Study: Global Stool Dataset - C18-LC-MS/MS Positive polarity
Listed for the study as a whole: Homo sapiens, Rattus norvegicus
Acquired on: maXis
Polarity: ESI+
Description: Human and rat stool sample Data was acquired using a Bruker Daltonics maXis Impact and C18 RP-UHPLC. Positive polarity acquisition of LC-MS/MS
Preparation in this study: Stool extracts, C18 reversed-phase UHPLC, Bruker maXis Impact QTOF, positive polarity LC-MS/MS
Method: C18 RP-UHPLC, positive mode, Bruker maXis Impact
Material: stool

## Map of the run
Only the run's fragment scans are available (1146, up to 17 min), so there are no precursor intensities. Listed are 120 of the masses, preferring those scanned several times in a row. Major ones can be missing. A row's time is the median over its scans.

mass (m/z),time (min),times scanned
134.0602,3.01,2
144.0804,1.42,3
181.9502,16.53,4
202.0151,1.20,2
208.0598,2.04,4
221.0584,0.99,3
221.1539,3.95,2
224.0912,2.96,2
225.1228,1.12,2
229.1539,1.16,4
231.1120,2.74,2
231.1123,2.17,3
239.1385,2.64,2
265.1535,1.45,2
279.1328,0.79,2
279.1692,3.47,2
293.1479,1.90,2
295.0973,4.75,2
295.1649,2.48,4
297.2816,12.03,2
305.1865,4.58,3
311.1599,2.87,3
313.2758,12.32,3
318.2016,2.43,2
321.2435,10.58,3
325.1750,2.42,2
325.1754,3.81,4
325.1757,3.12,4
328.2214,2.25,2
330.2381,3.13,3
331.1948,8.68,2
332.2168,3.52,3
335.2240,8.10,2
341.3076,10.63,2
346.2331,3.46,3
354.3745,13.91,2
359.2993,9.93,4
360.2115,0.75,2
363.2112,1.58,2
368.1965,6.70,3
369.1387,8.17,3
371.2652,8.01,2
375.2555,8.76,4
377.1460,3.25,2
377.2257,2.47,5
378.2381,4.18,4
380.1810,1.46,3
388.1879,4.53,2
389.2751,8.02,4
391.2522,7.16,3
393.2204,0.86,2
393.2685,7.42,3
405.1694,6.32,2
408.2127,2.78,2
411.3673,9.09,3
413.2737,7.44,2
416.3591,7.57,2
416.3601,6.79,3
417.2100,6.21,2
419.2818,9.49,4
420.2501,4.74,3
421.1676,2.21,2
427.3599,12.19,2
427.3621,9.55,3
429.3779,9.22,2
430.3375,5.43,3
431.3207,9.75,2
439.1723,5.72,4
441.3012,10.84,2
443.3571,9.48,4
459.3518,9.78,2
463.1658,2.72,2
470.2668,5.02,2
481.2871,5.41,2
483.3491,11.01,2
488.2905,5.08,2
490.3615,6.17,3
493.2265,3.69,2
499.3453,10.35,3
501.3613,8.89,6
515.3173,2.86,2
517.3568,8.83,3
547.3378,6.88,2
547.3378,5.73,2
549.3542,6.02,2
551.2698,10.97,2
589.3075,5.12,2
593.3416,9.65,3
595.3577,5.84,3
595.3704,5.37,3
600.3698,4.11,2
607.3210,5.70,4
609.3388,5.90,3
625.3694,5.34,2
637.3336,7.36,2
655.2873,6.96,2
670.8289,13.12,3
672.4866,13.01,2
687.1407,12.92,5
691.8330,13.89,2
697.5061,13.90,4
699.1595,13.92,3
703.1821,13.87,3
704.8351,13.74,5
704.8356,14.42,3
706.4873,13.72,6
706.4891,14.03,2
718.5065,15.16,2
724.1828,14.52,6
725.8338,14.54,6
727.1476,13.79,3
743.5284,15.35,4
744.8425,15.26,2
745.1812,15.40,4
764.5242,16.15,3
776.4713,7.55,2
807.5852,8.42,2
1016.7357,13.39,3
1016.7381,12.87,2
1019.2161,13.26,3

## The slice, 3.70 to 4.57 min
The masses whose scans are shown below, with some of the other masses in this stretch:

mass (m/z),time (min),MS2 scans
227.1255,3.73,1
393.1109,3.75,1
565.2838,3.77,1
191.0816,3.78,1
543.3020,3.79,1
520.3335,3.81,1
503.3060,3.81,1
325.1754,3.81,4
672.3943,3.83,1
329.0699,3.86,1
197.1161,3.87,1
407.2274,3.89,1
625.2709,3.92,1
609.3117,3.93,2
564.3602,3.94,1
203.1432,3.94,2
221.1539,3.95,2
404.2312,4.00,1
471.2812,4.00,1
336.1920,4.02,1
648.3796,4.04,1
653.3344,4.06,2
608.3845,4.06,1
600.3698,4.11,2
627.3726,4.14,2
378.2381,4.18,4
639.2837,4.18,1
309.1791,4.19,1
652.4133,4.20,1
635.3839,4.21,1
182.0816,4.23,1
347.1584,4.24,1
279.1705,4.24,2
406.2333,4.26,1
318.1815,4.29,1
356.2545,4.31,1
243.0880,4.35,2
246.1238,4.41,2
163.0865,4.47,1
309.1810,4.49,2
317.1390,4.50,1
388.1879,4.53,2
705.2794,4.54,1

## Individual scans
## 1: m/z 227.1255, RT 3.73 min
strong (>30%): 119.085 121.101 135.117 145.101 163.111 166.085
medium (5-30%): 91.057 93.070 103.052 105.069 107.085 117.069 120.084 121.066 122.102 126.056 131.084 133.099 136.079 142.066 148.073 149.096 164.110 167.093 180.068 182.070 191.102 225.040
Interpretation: C12H19O4+; most likely C12H18O4 as [M+H]+. No structure assigned.
Chance of each structure for C12H18O4 [M+H]+:
  12-hydroxyjasmonic acid, O=C(O)CC1CCC(=O)C1CC=CCCO, p=0.15
  5-[4-(5-oxooxolan-2-yl)butyl]oxolan-2-one, O=C1CCC(CCCCC2CCC(=O)O2)O1, p=0.10
  3-(2-oxo-1-oxaspiro[4.5]decan-4-yl)propanoic acid, O=C(O)CCC1CC(=O)OC12CCCCC2, p=0.03
  something else, p=0.72
Fragment ions:
  m/z 93.070 C7H9+
  m/z 105.069 C8H9+
  m/z 107.085 C8H11+
  m/z 117.069 C9H9+
  m/z 119.085 C9H11+
  m/z 121.101 C9H13+
  m/z 131.084 C10H11+
  m/z 135.117 C10H15+ loss of C2H4O4
  m/z 145.101 C11H13+
  m/z 149.096 C10H13O+ loss of C2H6O3
  m/z 163.111 C11H15O+ loss of CH2O2 + H2O

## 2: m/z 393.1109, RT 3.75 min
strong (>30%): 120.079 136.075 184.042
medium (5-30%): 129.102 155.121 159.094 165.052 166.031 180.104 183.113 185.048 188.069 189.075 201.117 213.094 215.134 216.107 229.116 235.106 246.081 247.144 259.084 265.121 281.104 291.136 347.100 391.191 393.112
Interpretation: Best ion formula, uncertain: C18H21N2O6S+.
Chance of each structure for C18H20N2O6S [M+H]+:
  Cc1ccc(S(=O)(=O)NCC(=O)NC(Cc2ccc(O)cc2)C(=O)O)cc1, p=0.14
  COc1ccc(NC(C)=O)cc1S(=O)(=O)NC(Cc1ccccc1)C(=O)O, p=0.05
  something else, p=0.81
Fragment ions:
  m/z 120.079 C8H10N+
  m/z 129.102 C6H13N2O+
  m/z 136.075 C8H10NO+
  m/z 159.094 C7H15N2S+
  m/z 166.031 C8H8NOS+
  m/z 183.113 C9H15N2O2+
  m/z 184.042 C8H10NO2S+
  m/z 188.069 C11H10NO2+
  m/z 189.075 C8H13O5+
  m/z 213.094 C11H17O2S+
  m/z 229.116 C10H17N2O4+
  m/z 235.106 C12H15N2O3+
  m/z 247.144 C14H19N2O2+
  m/z 393.112 precursor

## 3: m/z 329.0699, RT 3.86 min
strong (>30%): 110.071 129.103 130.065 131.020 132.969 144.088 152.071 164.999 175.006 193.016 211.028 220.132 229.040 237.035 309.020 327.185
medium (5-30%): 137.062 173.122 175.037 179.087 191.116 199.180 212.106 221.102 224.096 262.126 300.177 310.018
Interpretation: Small ions: 130.065 C9H8N+.

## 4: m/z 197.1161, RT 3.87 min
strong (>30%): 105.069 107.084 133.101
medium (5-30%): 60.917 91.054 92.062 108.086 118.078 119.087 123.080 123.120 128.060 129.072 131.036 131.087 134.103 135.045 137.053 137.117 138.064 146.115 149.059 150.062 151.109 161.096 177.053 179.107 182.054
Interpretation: The ion is C11H17O3+.

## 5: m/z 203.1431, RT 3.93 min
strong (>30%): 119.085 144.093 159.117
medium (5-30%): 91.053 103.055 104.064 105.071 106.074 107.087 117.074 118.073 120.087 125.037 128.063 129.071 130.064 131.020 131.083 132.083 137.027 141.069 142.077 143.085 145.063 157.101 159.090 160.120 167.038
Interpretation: The ion is C14H19O+.
Fragment ions:
  m/z 91.053 C7H7+
  m/z 103.055 C8H7+
  m/z 105.071 C8H9+ loss of C6H10O
  m/z 119.085 C9H11+ loss of C5H8O
  m/z 129.071 C10H9+ loss of C4H10O
  m/z 141.069 C11H9+
  m/z 143.085 C11H11+ loss of C3H8O
  m/z 157.101 C12H13+ loss of C2H6O
  m/z 159.117 C12H15+ loss of C2H4O

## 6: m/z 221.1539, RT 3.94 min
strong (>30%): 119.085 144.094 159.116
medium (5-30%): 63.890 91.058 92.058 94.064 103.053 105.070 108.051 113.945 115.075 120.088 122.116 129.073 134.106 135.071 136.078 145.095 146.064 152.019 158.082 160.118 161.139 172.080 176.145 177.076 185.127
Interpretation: C14H21O2+; most likely C14H20O2 as [M+H]+. No structure assigned.
Fragment ions:
  m/z 103.053 C8H7+
  m/z 105.070 C8H9+
  m/z 115.075 C6H11O2+
  m/z 119.085 C9H11+
  m/z 159.116 C12H15+ loss of C2H6O2

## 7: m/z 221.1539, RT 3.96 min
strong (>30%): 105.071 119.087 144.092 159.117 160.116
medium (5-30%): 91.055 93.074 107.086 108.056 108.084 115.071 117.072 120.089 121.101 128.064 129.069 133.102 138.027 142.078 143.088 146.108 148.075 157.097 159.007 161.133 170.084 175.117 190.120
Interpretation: The ion is C14H21O2+. Some main peaks are unassigned, so the spectrum may be mixed.

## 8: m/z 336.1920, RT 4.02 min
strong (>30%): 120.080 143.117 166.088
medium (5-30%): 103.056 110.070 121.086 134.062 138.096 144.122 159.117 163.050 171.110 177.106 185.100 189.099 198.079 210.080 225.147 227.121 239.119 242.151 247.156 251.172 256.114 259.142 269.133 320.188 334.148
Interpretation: C17H26N3O4+; most likely C17H25N3O4 as [M+H]+. No structure assigned.
Chance of each structure for C17H25N3O4 [M+H]+:
  Gly-Leu-Phe, CC(C)CC(NC(=O)CN)C(=O)NC(Cc1ccccc1)C(=O)O, p=0.21
  Val-Ala-Phe, CC(NC(=O)C(N)C(C)C)C(=O)NC(Cc1ccccc1)C(=O)O, p=0.19
  Ala-Val-Phe, CC(N)C(=O)NC(C(=O)NC(Cc1ccccc1)C(=O)O)C(C)C, p=0.03
  Leu-Gly-Phe, CC(C)CC(N)C(=O)NCC(=O)NC(Cc1ccccc1)C(=O)O, p=0.03
  something else, p=0.54
Fragment ions:
  m/z 110.070 C5H8N3+
  m/z 120.080 C8H10N+
  m/z 121.086 C5H13O3+
  m/z 143.117 C7H15N2O+
  m/z 159.117 C12H15+
  m/z 163.050 C8H7N2O2+
  m/z 225.147 C13H21O3+
  m/z 239.119 C15H15N2O+
  m/z 259.142 C15H19N2O2+ loss of C2H7NO2

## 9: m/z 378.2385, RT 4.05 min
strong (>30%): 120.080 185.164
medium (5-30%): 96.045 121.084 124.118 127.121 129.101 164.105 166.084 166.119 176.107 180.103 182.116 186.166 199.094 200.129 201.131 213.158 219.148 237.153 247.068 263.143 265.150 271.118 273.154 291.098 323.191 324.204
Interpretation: C20H32N3O4+; most likely C20H31N3O4 as [M+H]+. No structure assigned.
Chance of each structure for C20H31N3O4 [M+H]+:
  Val-Ile-Phe, CCC(C)C(NC(=O)C(N)C(C)C)C(=O)NC(Cc1ccccc1)C(=O)O, p=0.07
  Val-Leu-Phe, CC(C)CC(NC(=O)C(N)C(C)C)C(=O)NC(Cc1ccccc1)C(=O)O, p=0.06
  Ile-Val-Phe, CCC(C)C(N)C(=O)NC(C(=O)NC(Cc1ccccc1)C(=O)O)C(C)C, p=0.05
  Leu-Val-Phe, CC(C)CC(N)C(=O)NC(C(=O)NC(Cc1ccccc1)C(=O)O)C(C)C, p=0.05
  something else, p=0.77
Fragment ions:
  m/z 96.045 C5H6NO+
  m/z 120.080 C8H10N+
  m/z 129.101 C6H13N2O+
  m/z 166.119 C5H16N3O3+
  m/z 176.107 C11H14NO+
  m/z 182.116 C10H16NO2+
  m/z 185.164 C10H21N2O+
  m/z 213.158 C11H21N2O2+
  m/z 219.148 C13H19N2O+
  m/z 263.143 C19H19O+

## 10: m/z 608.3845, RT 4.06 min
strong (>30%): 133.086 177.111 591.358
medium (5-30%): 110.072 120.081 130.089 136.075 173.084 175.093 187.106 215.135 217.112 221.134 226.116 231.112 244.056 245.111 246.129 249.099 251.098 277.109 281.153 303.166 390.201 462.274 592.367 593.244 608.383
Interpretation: C26H54O14, seen as [M+NH4]+; assigned to HO-PEG13-OH, OCCOCCOCCOCCOCCOCCOCCOCCOCCOCCOCCOCCOCCO.
Chance of each structure for C26H54O14 [M+NH4]+:
  HO-PEG13-OH, OCCOCCOCCOCCOCCOCCOCCOCCOCCOCCOCCOCCOCCO, p=1.00
  something else, p=0.00
Fragment ions:
  m/z 133.086 C6H13O3+
  m/z 177.111 C8H17O4+
  m/z 281.153 C19H21O2+
  m/z 591.358 C26H55O14+ loss of NH3
  m/z 608.383 precursor

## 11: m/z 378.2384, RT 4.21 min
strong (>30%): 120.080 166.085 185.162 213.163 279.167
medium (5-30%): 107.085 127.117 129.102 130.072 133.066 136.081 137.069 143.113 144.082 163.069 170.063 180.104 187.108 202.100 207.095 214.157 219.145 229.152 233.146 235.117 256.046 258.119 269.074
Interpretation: Best ion formula, uncertain: C20H32N3O4+. Some main peaks are unassigned, so the spectrum may be mixed.

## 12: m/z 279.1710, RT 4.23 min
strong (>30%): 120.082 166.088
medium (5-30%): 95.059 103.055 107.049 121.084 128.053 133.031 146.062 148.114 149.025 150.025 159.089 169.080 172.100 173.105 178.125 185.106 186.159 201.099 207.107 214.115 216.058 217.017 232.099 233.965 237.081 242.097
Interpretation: Best ion formula, uncertain: C15H23N2O3+.

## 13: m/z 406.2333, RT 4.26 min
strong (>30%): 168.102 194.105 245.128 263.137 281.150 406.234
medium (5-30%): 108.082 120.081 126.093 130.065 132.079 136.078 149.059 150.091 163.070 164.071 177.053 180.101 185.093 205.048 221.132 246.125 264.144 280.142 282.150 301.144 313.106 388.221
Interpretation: Tentative formulas, best first: C21H32N3O5+ 0.48. Small ions: 130.065 C9H8N+, 120.081 C8H10N+, 108.082 C7H10N+.

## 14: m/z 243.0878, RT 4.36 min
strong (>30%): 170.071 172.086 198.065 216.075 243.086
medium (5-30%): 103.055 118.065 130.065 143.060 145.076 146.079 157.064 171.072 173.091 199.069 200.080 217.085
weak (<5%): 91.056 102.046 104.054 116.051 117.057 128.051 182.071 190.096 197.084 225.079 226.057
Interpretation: lumichrome, C12H10N4O2, [M+H]+, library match (level 2). SMILES Cc1cc2nc3nc(O)nc(O)c3nc2cc1C.
Fragment ions:
  m/z 103.055 C8H7+
  m/z 118.065 C8H8N+
  m/z 130.065 C9H8N+
  m/z 145.076 C9H9N2+ loss of C3H2N2O2
  m/z 170.071 C10H8N3+ loss of C2H3NO2
  m/z 172.086 C10H10N3+ loss of C2HNO2
  m/z 182.071 C11H8N3+ loss of CH3NO2
  m/z 198.065 C11H8N3O+ loss of CH3NO
  m/z 200.080 C11H10N3O+ loss of HNCO
  m/z 216.075 C11H10N3O2+ loss of HCN
  m/z 243.086 precursor

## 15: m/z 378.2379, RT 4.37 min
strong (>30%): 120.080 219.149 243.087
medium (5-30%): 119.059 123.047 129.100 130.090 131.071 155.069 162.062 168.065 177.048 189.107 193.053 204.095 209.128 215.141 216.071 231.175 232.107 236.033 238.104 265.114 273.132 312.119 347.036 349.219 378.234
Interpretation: Small ions: 120.080 C8H10N+.

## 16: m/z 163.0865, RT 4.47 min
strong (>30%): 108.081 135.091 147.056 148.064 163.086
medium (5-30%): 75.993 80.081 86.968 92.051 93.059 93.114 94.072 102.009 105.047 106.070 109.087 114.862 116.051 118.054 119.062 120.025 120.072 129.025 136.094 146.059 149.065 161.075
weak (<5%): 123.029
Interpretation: C9H11N2O+; most likely C9H10N2O as [M+H]+. No structure assigned.

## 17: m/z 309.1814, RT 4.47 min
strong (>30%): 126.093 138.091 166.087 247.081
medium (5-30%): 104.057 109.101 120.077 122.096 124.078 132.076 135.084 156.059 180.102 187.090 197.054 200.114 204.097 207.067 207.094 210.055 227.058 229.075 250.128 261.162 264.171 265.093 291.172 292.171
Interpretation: Best ion formula, uncertain: C16H25N2O4+.

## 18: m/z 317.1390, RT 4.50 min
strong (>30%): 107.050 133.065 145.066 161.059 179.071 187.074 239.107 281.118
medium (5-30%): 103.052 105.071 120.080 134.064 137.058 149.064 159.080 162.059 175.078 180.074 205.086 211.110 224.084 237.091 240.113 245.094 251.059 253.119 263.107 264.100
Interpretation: Losses from the precursor: 2 H2O to 281.118, 3 H2O to 263.107. Small ions: 107.050 C7H7O+.

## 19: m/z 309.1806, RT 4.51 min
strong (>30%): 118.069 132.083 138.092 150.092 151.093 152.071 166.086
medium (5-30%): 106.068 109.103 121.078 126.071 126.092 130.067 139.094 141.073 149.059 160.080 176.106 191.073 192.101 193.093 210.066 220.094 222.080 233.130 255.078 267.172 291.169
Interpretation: C16H25N2O4+; most likely C16H24N2O4 as [M+H]+. No structure assigned.
Fragment ions:
  m/z 126.092 C7H12NO+
  m/z 138.092 C8H12NO+
  m/z 149.059 C9H9O2+
  m/z 150.092 C9H12NO+
  m/z 152.071 C8H10NO2+
  m/z 166.086 C9H12NO2+
  m/z 176.106 C11H14NO+
  m/z 192.101 C11H14NO2+
  m/z 233.130 C13H17N2O2+ loss of C3H8O2
  m/z 267.172 C14H23N2O3+ loss of C2H2O
  m/z 291.169 C16H23N2O3+ loss of H2O

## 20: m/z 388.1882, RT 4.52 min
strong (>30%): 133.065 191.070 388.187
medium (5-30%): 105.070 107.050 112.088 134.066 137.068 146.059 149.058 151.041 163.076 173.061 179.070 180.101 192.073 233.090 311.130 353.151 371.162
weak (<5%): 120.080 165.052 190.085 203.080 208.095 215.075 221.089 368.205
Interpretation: C20H26N3O5+; most likely C20H25N3O5 as [M+H]+. No structure assigned.
Fragment ions:
  m/z 105.070 C8H9+
  m/z 120.080 C8H10N+
  m/z 133.065 C9H9O+
  m/z 146.059 C9H8NO+
  m/z 163.076 C10H11O2+
  m/z 173.061 C11H9O2+
  m/z 179.070 C10H11O3+
  m/z 180.101 C10H14NO2+
  m/z 191.070 C11H11O3+
  m/z 203.080 C11H11N2O2+
  m/z 233.090 C12H13N2O3+
  m/z 353.151 C20H21N2O4+ loss of H2O + NH3
  m/z 371.162 C20H23N2O5+ loss of NH3
  m/z 388.187 precursor

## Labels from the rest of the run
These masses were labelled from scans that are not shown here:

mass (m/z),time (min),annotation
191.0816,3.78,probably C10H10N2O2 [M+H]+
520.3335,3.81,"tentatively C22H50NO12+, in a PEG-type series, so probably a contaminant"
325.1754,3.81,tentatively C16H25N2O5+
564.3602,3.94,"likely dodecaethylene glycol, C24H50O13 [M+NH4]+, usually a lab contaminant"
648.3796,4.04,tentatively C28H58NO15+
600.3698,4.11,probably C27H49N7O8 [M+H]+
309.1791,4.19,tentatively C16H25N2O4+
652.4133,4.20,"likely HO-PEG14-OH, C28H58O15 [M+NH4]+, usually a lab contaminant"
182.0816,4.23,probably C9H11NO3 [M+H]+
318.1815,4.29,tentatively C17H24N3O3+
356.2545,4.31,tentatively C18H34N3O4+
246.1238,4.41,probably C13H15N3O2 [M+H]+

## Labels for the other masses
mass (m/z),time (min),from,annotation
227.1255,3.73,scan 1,probably C12H18O4 [M+H]+
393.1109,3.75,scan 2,tentatively C18H21N2O6S+
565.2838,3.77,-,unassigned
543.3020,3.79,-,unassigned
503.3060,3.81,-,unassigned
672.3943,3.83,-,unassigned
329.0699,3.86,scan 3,unassigned
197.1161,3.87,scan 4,probably C11H17O3+
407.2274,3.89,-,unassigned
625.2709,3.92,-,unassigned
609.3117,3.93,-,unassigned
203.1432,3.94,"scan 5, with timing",probably [M+H-H2O]+ of the molecule that gives 221.1539 (C14H20O2)
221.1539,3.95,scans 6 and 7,probably C14H20O2 [M+H]+
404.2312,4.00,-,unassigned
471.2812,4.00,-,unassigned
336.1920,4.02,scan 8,probably C17H25N3O4 [M+H]+
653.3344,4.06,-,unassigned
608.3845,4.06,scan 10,"HO-PEG13-OH, C26H54O14 [M+NH4]+, usually a lab contaminant"
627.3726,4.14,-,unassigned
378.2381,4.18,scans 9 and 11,probably C20H31N3O4 [M+H]+
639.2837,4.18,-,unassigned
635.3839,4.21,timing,"probably [M+H]+ of the molecule that gives 652.4133 (likely HO-PEG14-OH), usually a lab contaminant"
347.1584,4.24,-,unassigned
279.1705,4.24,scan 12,tentatively C15H23N2O3+
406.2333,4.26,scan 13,unassigned
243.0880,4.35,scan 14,"putatively lumichrome, C12H10N4O2 [M+H]+"
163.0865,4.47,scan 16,probably C9H10N2O [M+H]+
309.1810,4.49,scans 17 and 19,probably C16H24N2O4 [M+H]+
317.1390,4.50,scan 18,unassigned
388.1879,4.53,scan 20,probably C20H25N3O5 [M+H]+
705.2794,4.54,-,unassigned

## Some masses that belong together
- At 3.95 min, 2 masses probably come from one molecule, C14H20O2: 221.1539 [M+H]+ and 203.1432 [M+H-H2O]+.
- At 4.20 min, 2 masses probably come from one molecule, likely HO-PEG14-OH (C28H58O15), usually a lab contaminant: 652.4133 [M+NH4]+ and 635.3839 [M+H]+.